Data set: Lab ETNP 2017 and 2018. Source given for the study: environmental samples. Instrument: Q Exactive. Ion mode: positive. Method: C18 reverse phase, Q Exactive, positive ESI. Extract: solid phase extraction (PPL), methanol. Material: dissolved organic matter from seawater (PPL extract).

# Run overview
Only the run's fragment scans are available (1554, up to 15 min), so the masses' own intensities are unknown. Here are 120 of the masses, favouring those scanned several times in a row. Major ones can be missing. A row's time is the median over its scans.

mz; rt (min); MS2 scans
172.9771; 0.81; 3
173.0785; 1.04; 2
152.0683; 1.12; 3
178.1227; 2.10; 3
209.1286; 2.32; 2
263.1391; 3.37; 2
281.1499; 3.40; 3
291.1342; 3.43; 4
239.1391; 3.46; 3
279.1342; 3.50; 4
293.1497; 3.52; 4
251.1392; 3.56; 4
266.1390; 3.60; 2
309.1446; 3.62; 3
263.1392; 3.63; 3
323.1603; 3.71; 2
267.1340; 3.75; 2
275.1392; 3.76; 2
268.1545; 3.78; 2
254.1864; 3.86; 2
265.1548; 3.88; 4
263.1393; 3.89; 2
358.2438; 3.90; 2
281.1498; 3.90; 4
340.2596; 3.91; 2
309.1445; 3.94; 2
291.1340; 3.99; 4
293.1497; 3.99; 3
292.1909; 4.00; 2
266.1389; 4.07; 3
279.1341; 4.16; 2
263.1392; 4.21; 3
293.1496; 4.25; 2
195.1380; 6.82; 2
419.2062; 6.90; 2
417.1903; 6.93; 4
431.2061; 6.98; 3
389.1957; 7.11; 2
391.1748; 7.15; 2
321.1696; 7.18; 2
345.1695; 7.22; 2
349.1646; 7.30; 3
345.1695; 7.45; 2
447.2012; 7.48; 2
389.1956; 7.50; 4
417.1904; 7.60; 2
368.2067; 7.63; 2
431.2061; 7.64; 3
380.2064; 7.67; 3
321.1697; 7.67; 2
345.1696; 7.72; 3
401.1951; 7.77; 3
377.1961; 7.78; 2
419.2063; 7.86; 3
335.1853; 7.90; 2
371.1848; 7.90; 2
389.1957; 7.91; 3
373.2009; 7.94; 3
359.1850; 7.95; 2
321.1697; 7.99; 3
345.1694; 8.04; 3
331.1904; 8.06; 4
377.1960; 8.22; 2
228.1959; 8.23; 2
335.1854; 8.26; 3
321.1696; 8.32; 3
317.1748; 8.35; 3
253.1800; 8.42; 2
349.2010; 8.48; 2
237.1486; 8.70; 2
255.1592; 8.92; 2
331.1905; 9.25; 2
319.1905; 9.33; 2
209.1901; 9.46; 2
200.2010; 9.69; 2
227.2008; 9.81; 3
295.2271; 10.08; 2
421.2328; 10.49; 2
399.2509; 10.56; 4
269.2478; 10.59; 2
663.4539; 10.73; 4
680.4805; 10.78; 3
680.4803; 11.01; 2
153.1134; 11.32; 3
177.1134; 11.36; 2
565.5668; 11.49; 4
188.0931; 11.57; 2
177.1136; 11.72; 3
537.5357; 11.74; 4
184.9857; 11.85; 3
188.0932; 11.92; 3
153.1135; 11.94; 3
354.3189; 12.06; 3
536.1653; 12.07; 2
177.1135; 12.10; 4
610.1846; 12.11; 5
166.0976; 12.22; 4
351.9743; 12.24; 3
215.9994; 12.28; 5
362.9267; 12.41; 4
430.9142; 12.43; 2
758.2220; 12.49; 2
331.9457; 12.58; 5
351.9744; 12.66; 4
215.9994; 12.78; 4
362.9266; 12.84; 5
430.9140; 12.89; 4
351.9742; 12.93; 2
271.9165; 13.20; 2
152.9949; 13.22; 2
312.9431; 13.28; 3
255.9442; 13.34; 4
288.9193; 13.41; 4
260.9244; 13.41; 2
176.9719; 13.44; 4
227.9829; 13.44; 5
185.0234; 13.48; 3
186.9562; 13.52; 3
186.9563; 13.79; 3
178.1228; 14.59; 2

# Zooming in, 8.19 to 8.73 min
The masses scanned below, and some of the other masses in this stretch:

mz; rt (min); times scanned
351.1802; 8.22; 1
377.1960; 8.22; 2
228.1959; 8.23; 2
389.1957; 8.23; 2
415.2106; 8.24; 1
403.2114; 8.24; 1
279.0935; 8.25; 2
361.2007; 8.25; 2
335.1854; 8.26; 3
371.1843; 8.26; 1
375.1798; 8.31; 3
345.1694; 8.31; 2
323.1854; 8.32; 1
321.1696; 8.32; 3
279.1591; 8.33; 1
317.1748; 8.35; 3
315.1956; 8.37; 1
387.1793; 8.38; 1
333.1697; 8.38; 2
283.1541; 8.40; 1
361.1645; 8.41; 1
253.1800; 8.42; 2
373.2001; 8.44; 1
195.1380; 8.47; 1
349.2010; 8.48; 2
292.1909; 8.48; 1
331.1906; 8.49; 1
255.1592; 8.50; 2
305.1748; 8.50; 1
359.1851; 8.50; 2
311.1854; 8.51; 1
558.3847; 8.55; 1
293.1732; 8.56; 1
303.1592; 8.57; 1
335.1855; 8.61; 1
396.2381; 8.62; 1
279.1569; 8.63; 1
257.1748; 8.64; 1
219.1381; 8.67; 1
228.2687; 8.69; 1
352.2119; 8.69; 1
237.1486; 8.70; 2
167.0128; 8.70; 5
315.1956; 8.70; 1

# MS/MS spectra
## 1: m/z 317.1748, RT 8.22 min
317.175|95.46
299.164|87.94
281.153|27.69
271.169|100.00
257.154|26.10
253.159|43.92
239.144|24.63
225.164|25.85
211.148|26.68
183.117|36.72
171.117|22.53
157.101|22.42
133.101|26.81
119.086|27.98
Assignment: The ion is C19H25O4+.
Annotated peaks:
317.175 C19H25O4+ precursor
299.164 C19H23O3+ (loss of H2O)
281.153 C19H21O2+ (loss of 2 H2O)
271.169 C18H23O2+ (loss of CH2O2)
257.154 C17H21O2+ (loss of C2H4O2)
253.159 C18H21O+ (loss of CH2O2 + H2O)
239.144 C17H19O+ (loss of C2H6O3)
225.164 C17H21+ (loss of C2H4O4)
211.148 C16H19+
183.117 C14H15+
171.117 C13H15+
157.101 C12H13+
133.101 C10H13+
119.086 C9H11+

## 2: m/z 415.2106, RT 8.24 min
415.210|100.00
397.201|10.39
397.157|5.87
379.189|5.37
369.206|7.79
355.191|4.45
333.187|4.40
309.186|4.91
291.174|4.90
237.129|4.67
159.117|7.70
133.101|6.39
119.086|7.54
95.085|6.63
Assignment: Ion formula probably C24H31O6+. This scan alone may not settle the call.
Annotated peaks:
415.210 C24H31O6+ precursor
397.201 C24H29O5+ (loss of H2O)
379.189 C24H27O4+ (loss of 2 H2O)
369.206 C23H29O4+ (loss of CH2O2)
355.191 C22H27O4+ (loss of C2H4O2)
309.186 C21H25O2+
291.174 C21H23O+
159.117 C12H15+
133.101 C10H13+
119.086 C9H11+
95.085 C7H11+

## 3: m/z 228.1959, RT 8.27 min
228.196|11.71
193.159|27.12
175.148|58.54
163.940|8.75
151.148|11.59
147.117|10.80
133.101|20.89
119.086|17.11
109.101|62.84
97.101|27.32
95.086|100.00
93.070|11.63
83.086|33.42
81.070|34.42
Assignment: The ion is C13H26NO2+.
Annotated peaks:
228.196 C13H26NO2+ precursor
193.159 C13H21O+ (loss of H2O + NH3)
175.148 C13H19+ (loss of 2 H2O + NH3)
151.148 C11H19+ (loss of C2H7NO2)
147.117 C11H15+
133.101 C10H13+
119.086 C9H11+
109.101 C8H13+
97.101 C7H13+
95.086 C7H11+
93.070 C7H9+
83.086 C6H11+
81.070 C6H9+

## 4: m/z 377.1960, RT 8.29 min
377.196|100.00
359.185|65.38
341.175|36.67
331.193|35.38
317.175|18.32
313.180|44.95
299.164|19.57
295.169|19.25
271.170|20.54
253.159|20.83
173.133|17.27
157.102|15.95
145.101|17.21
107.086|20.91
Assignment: The ion is C21H29O6+. Class: Prenol lipids.
Annotated peaks:
377.196 C21H29O6+ precursor
359.185 C21H27O5+ (loss of H2O)
341.175 C21H25O4+ (loss of 2 H2O)
317.175 C19H25O4+ (loss of C2H4O2)
313.180 C20H25O3+ (loss of CH2O2 + H2O)
299.164 C19H23O3+ (loss of C2H6O3)
295.169 C20H23O2+
271.170 C18H23O2+
253.159 C18H21O+
173.133 C13H17+
157.102 C12H13+
145.101 C11H13+
107.086 C8H11+

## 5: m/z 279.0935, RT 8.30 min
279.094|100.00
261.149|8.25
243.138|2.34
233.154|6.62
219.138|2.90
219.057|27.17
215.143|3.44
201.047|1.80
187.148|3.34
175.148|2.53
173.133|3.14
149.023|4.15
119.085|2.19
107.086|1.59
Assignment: The ion is C18H16OP+.

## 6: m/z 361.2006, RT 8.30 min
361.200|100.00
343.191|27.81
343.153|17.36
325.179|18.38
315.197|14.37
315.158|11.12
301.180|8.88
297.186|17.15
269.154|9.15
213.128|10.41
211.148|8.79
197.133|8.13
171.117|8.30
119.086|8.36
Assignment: The ion is C21H29O5+.
Annotated peaks:
361.200 C21H29O5+ precursor
343.191 C21H27O4+ (loss of H2O)
325.179 C21H25O3+ (loss of 2 H2O)
315.197 C20H27O3+ (loss of CH2O2)
315.158 C19H23O4+ (loss of C2H6O)
301.180 C19H25O3+ (loss of C2H4O2)
297.186 C20H25O2+ (loss of CH2O2 + H2O)
269.154 C18H21O2+ (loss of C3H8O3)
213.128 C15H17O+
211.148 C16H19+
197.133 C15H17+
171.117 C13H15+
119.086 C9H11+

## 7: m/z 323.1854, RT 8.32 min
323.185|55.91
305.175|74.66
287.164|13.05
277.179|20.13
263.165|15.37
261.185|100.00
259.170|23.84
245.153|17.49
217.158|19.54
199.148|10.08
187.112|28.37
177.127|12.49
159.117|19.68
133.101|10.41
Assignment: Ion C18H27O5+, likely [M+H]+ of C18H26O5; structure open.
Annotated peaks:
323.185 C18H27O5+ precursor
305.175 C18H25O4+ (loss of H2O)
287.164 C18H23O3+ (loss of 2 H2O)
277.179 C17H25O3+ (loss of CH2O2)
263.165 C16H23O3+ (loss of C2H4O2)
261.185 C17H25O2+ (loss of CH2O3)
259.170 C17H23O2+ (loss of CH2O2 + H2O)
245.153 C16H21O2+ (loss of C2H6O3)
217.158 C15H21O+
199.148 C15H19+
187.112 C13H15O+
177.127 C12H17O+
159.117 C12H15+
133.101 C10H13+

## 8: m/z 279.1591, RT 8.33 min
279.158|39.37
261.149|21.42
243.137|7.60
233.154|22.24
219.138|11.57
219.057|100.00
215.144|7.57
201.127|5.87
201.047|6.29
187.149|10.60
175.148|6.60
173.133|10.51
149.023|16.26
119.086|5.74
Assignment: The ion is C16H23O4+. This scan alone may not settle the call.

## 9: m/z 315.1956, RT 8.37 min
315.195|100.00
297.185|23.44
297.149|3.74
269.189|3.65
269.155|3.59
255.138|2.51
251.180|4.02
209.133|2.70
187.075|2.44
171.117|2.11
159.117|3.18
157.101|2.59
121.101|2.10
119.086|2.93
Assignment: The ion is C20H27O3+.
Annotated peaks:
315.195 C20H27O3+ precursor
297.185 C20H25O2+ (loss of H2O)
269.155 C18H21O2+ (loss of C2H6O)
255.138 C17H19O2+ (loss of C3H8O)
251.180 C19H23+ (loss of CH2O2 + H2O)
209.133 C16H17+
187.075 C12H11O2+
171.117 C13H15+
159.117 C12H15+
157.101 C12H13+
121.101 C9H13+
119.086 C9H11+

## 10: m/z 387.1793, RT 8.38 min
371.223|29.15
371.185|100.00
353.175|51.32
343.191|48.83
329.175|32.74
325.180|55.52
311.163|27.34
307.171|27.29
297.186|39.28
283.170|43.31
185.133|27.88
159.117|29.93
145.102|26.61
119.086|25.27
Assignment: Ion formula probably C20H28NaO6+. This scan alone may not settle the call.
Annotated peaks:
329.175 C20H25O4+
283.170 C19H23O2+
185.133 C14H17+
159.117 C12H15+
145.102 C11H13+
119.086 C9H11+

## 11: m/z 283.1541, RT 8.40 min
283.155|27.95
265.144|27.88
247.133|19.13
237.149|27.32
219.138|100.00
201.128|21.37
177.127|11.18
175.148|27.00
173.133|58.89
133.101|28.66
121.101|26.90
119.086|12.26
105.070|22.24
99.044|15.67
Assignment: Ion C15H23O5+, likely [M+H]+ of C15H22O5; structure open.
Annotated peaks:
283.155 C15H23O5+ precursor
265.144 C15H21O4+ (loss of H2O)
247.133 C15H19O3+ (loss of 2 H2O)
237.149 C14H21O3+ (loss of CH2O2)
219.138 C14H19O2+ (loss of CH2O2 + H2O)
201.128 C14H17O+
177.127 C12H17O+
175.148 C13H19+
173.133 C13H17+
133.101 C10H13+
121.101 C9H13+
119.086 C9H11+
105.070 C8H9+
99.044 C5H7O2+

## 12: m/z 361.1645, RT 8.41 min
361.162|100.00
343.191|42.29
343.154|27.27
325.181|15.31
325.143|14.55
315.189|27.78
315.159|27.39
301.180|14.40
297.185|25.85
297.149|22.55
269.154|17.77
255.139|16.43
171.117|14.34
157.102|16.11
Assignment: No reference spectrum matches. Formula: undetermined. Neutral losses: H2O to 343.154, 2 H2O to 325.143, CH2O2 to 315.159, CH2O2 + H2O to 297.149. By mass alone: 171.117 C13H15+, 157.102 C12H13+.

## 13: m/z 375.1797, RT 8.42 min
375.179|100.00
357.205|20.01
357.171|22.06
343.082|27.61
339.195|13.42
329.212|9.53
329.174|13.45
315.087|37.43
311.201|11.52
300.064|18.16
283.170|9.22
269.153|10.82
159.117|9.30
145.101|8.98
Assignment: Ion formula probably C21H27O6+.
Annotated peaks:
375.179 C21H27O6+ precursor
357.171 C21H25O5+ (loss of H2O)
329.174 C20H25O4+ (loss of CH2O2)
283.170 C19H23O2+ (loss of C2H4O4)
159.117 C12H15+
145.101 C11H13+

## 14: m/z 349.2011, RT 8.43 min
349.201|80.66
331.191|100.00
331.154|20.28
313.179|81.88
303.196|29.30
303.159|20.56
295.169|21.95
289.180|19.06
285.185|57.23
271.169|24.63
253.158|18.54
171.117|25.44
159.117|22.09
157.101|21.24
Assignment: Ion C20H29O5+, likely [M+H]+ of C20H28O5; structure open.
Annotated peaks:
349.201 C20H29O5+ precursor
331.191 C20H27O4+ (loss of H2O)
313.179 C20H25O3+ (loss of 2 H2O)
303.196 C19H27O3+ (loss of CH2O2)
303.159 C18H23O4+ (loss of C2H6O)
295.169 C20H23O2+ (loss of 3 H2O)
289.180 C18H25O3+ (loss of C2H4O2)
285.185 C19H25O2+ (loss of CH2O2 + H2O)
271.169 C18H23O2+ (loss of C2H6O3)
253.158 C18H21O+
171.117 C13H15+
159.117 C12H15+
157.101 C12H13+

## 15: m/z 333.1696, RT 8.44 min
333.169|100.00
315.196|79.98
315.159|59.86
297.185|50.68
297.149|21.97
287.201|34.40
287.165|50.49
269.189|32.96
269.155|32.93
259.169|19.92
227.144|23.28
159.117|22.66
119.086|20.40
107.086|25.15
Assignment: The ion is C19H25O5+. This scan alone may not settle the call.
Annotated peaks:
333.169 C19H25O5+ precursor
315.159 C19H23O4+ (loss of H2O)
297.149 C19H21O3+ (loss of 2 H2O)
287.165 C18H23O3+ (loss of CH2O2)
259.169 C17H23O2+ (loss of C2H2O3)
227.144 C16H19O+
159.117 C12H15+
119.086 C9H11+
107.086 C8H11+

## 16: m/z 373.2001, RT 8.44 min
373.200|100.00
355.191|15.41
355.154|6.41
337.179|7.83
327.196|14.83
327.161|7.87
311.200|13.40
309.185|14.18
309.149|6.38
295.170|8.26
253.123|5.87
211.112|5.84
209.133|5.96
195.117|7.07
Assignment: Ion formula probably C22H29O5+.
Annotated peaks:
373.200 C22H29O5+ precursor
355.191 C22H27O4+ (loss of H2O)
337.179 C22H25O3+ (loss of 2 H2O)
327.196 C21H27O3+ (loss of CH2O2)
327.161 C20H23O4+ (loss of C2H6O)
311.200 C21H27O2+ (loss of CH2O3)
309.185 C21H25O2+ (loss of CH2O2 + H2O)
309.149 C20H21O3+
295.170 C20H23O2+ (loss of C2H6O3)
253.123 C17H17O2+
211.112 C15H15O+
209.133 C16H17+
195.117 C15H15+

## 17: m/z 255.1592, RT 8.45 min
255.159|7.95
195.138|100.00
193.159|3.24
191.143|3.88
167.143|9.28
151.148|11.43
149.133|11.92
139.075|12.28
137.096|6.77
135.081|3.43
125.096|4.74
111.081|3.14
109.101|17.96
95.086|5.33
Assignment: The ion is C14H23O4+.
Annotated peaks:
255.159 C14H23O4+ precursor
195.138 C12H19O2+ (loss of C2H4O2)
167.143 C11H19O+ (loss of C3H4O3)
151.148 C11H19+
149.133 C11H17+
139.075 C8H11O2+
137.096 C9H13O+
125.096 C8H13O+
109.101 C8H13+
95.086 C7H11+

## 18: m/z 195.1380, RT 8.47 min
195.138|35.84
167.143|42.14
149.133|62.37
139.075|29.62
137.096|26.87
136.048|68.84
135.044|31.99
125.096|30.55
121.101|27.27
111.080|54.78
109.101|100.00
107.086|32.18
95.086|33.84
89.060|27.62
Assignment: Ion C12H19O2+, likely [M+H]+ of C12H18O2; structure open.
Annotated peaks:
195.138 C12H19O2+ precursor
167.143 C11H19O+ (loss of CO)
149.133 C11H17+ (loss of CH2O2)
139.075 C8H11O2+ (loss of C4H8)
137.096 C9H13O+ (loss of C3H6O)
125.096 C8H13O+ (loss of C4H6O)
121.101 C9H13+ (loss of C3H6O2)
111.080 C7H11O+ (loss of C5H8O)
109.101 C8H13+ (loss of C4H6O2)
107.086 C8H11+ (loss of C4H8O2)
95.086 C7H11+

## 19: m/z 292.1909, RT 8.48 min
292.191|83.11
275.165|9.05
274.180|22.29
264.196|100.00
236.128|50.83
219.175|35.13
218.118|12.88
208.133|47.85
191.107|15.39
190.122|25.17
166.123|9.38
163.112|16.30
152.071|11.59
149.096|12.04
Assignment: Ion C17H26NO3+, likely [M+H]+ of C17H25NO3; structure open.
Annotated peaks:
292.191 C17H26NO3+ precursor
275.165 C17H23O3+ (loss of NH3)
274.180 C17H24NO2+ (loss of H2O)
264.196 C16H26NO2+ (loss of CO)
236.128 C13H18NO3+ (loss of C4H8)
219.175 C15H23O+ (loss of C2H3NO2)
218.118 C13H16NO2+ (loss of C4H10O)
208.133 C12H18NO2+ (loss of C5H8O)
191.107 C12H15O2+
190.122 C12H16NO+
166.123 C10H16NO+
163.112 C11H15O+
152.071 C8H10NO2+
149.096 C10H13O+

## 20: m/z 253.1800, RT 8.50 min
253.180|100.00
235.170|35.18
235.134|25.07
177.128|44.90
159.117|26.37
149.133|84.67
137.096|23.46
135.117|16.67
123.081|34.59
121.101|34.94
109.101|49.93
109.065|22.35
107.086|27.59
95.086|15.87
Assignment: Ion C15H25O3+, likely [M+H]+ of C15H24O3; structure open.
Annotated peaks:
253.180 C15H25O3+ precursor
235.170 C15H23O2+ (loss of H2O)
177.128 C12H17O+ (loss of C3H8O2)
159.117 C12H15+
149.133 C11H17+
137.096 C9H13O+
135.117 C10H15+
123.081 C8H11O+
121.101 C9H13+
109.101 C8H13+
109.065 C7H9O+
107.086 C8H11+
95.086 C7H11+

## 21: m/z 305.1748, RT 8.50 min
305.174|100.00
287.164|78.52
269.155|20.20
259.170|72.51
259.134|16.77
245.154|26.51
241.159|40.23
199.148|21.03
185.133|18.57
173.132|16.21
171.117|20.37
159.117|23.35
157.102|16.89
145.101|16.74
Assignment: Level 3: related to the [M+H]+ ion of Psilostachyin B, C=C1C(=O)OC2C1CCC(C)=C1CCC(=O)OC12C, with +C3H6 (+42.0470 Da). Formula C18H24O4, [M+H]+. The formula is firmer than the structure.
Annotated peaks:
305.174 C18H25O4+ precursor
287.164 C18H23O3+ (loss of H2O)
269.155 C18H21O2+ (loss of 2 H2O)
259.170 C17H23O2+ (loss of CH2O2)
245.154 C16H21O2+ (loss of C2H4O2)
241.159 C17H21O+ (loss of CH2O2 + H2O)
199.148 C15H19+
185.133 C14H17+
173.132 C13H17+
171.117 C13H15+
159.117 C12H15+
157.102 C12H13+
145.101 C11H13+

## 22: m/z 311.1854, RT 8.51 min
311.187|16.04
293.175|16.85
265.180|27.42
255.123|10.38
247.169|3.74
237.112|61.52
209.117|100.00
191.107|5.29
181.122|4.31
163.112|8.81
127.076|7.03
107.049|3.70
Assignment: The ion is C17H27O5+.
Annotated peaks:
311.187 C17H27O5+ precursor
293.175 C17H25O4+ (loss of H2O)
265.180 C16H25O3+ (loss of CH2O2)
255.123 C13H19O5+ (loss of C4H8)
237.112 C13H17O4+ (loss of C4H10O)
209.117 C12H17O3+
191.107 C12H15O2+
181.122 C11H17O2+
163.112 C11H15O+
127.076 C7H11O2+

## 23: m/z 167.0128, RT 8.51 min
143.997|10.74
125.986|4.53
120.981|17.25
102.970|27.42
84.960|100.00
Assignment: Reads as inorganic or metal-containing ion.

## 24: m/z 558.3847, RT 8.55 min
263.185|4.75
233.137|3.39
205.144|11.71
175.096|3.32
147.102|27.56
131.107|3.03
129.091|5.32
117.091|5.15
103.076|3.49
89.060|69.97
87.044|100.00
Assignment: Ion C26H56NO11+, likely [M+NH4]+ of C26H52O11; structure open.
Annotated peaks:
263.185 C13H27O5+
205.144 C10H21O4+
147.102 C7H15O3+
129.091 C7H13O2+
117.091 C6H13O2+
89.060 C4H9O2+
87.044 C4H7O2+

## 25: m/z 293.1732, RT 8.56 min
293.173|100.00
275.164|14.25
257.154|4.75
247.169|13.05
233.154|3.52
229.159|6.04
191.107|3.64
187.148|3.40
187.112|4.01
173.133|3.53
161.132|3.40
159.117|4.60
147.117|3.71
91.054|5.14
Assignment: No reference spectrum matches. Formula: undetermined. Neutral losses: H2O to 275.164, C5H8O4 to 161.132. By mass alone: 173.133 C13H17+, 161.132 C12H17+, 159.117 C12H15+, 147.117 C11H15+, 91.054 C7H7+. Possible markers: 91.054 (benzyl or tropylium).

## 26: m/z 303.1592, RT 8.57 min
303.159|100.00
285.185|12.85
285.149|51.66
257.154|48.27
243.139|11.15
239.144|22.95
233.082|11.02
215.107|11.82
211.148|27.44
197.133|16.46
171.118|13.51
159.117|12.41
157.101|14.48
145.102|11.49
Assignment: The ion is C18H23O4+.
Annotated peaks:
303.159 C18H23O4+ precursor
285.149 C18H21O3+ (loss of H2O)
257.154 C17H21O2+ (loss of CH2O2)
243.139 C16H19O2+ (loss of C2H4O2)
239.144 C17H19O+ (loss of CH2O2 + H2O)
233.082 C13H13O4+ (loss of C5H10)
215.107 C14H15O2+ (loss of C4H8O2)
211.148 C16H19+ (loss of C2H4O4)
197.133 C15H17+
171.118 C13H15+
159.117 C12H15+
157.101 C12H13+
145.102 C11H13+

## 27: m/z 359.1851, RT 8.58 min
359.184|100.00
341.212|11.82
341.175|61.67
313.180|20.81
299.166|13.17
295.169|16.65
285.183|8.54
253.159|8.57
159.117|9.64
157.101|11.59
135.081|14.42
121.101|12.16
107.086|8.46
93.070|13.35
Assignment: The ion is C21H27O5+.
Annotated peaks:
359.184 C21H27O5+ precursor
341.175 C21H25O4+ (loss of H2O)
313.180 C20H25O3+ (loss of CH2O2)
299.166 C19H23O3+ (loss of C2H4O2)
295.169 C20H23O2+ (loss of CH2O2 + H2O)
253.159 C18H21O+
159.117 C12H15+
157.101 C12H13+
135.081 C9H11O+
121.101 C9H13+
107.086 C8H11+
93.070 C7H9+

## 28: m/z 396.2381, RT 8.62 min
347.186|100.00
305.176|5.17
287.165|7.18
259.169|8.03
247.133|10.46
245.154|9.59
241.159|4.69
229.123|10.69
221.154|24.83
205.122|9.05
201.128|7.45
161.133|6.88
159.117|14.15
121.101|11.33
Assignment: Ion C21H34NO6+, likely [M+NH4]+ of C21H30O6; structure open.
Annotated peaks:
347.186 C20H27O5+
305.176 C18H25O4+ (loss of C3H9NO2)
287.165 C18H23O3+
259.169 C17H23O2+
247.133 C15H19O3+
245.154 C16H21O2+
221.154 C14H21O2+
205.122 C13H17O2+
201.128 C14H17O+
161.133 C12H17+
159.117 C12H15+
121.101 C9H13+

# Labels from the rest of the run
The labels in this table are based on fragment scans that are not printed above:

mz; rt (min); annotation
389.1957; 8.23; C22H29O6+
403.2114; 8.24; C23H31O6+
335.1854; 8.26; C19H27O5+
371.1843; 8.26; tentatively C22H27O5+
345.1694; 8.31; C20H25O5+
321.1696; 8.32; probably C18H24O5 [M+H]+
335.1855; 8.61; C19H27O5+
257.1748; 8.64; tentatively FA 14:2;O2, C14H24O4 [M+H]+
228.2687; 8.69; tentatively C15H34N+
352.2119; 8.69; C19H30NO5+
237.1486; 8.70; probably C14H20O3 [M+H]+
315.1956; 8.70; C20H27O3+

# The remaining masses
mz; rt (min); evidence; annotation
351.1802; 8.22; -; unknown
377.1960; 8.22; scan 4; C21H29O6+
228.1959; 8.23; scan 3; C13H26NO2+
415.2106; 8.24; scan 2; tentatively C24H31O6+
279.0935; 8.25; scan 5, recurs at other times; probably C18H16OP+ (perhaps background, or a peak's tail)
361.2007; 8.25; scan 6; C21H29O5+
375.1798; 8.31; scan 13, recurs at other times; tentatively C21H27O6+ (perhaps background, or a peak's tail)
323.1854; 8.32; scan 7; probably C18H26O5 [M+H]+
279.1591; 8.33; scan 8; probably C16H23O4+
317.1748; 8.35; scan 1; C19H25O4+
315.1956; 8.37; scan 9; C20H27O3+
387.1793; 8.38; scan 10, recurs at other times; tentatively C20H28NaO6+ (perhaps background, or a peak's tail)
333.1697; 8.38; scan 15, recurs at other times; probably C19H25O5+ (perhaps background, or a peak's tail)
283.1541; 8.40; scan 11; probably C15H22O5 [M+H]+
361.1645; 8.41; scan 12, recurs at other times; unknown (perhaps background, or a peak's tail)
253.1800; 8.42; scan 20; probably C15H24O3 [M+H]+
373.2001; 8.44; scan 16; tentatively C22H29O5+
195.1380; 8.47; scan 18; probably C12H18O2 [M+H]+
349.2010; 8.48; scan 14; probably C20H28O5 [M+H]+
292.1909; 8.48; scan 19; probably C17H25NO3 [M+H]+
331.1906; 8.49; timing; probably [M+H-H2O]+ of the molecule that gives 349.2010 (C20H28O5)
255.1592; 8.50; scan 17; C14H23O4+
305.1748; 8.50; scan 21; probably C18H24O4 [M+H]+
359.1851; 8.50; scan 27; C21H27O5+
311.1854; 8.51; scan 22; C17H27O5+
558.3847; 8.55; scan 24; probably C26H52O11 [M+NH4]+
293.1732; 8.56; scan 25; unknown
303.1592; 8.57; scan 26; C18H23O4+
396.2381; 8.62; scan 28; probably C21H30O6 [M+NH4]+
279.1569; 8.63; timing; probably [M+Na]+ of the molecule that gives 257.1748 (tentatively FA 14:2;O2)
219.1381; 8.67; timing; probably [M+H-H2O]+ of the molecule that gives 237.1486 (C14H20O3)
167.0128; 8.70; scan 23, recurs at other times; probably an inorganic or metal-containing ion (perhaps background, or a peak's tail)

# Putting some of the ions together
- At 8.48 min, 2 masses probably come from one molecule, C20H28O5: 349.2010 [M+H]+ and 331.1906 [M+H-H2O]+.
- At 8.64 min, 2 masses probably come from one molecule, tentatively FA 14:2;O2 (C14H24O4): 257.1748 [M+H]+ and 279.1569 [M+Na]+.
- At 8.70 min, 2 masses probably come from one molecule, C14H20O3: 237.1486 [M+H]+ and 219.1381 [M+H-H2O]+.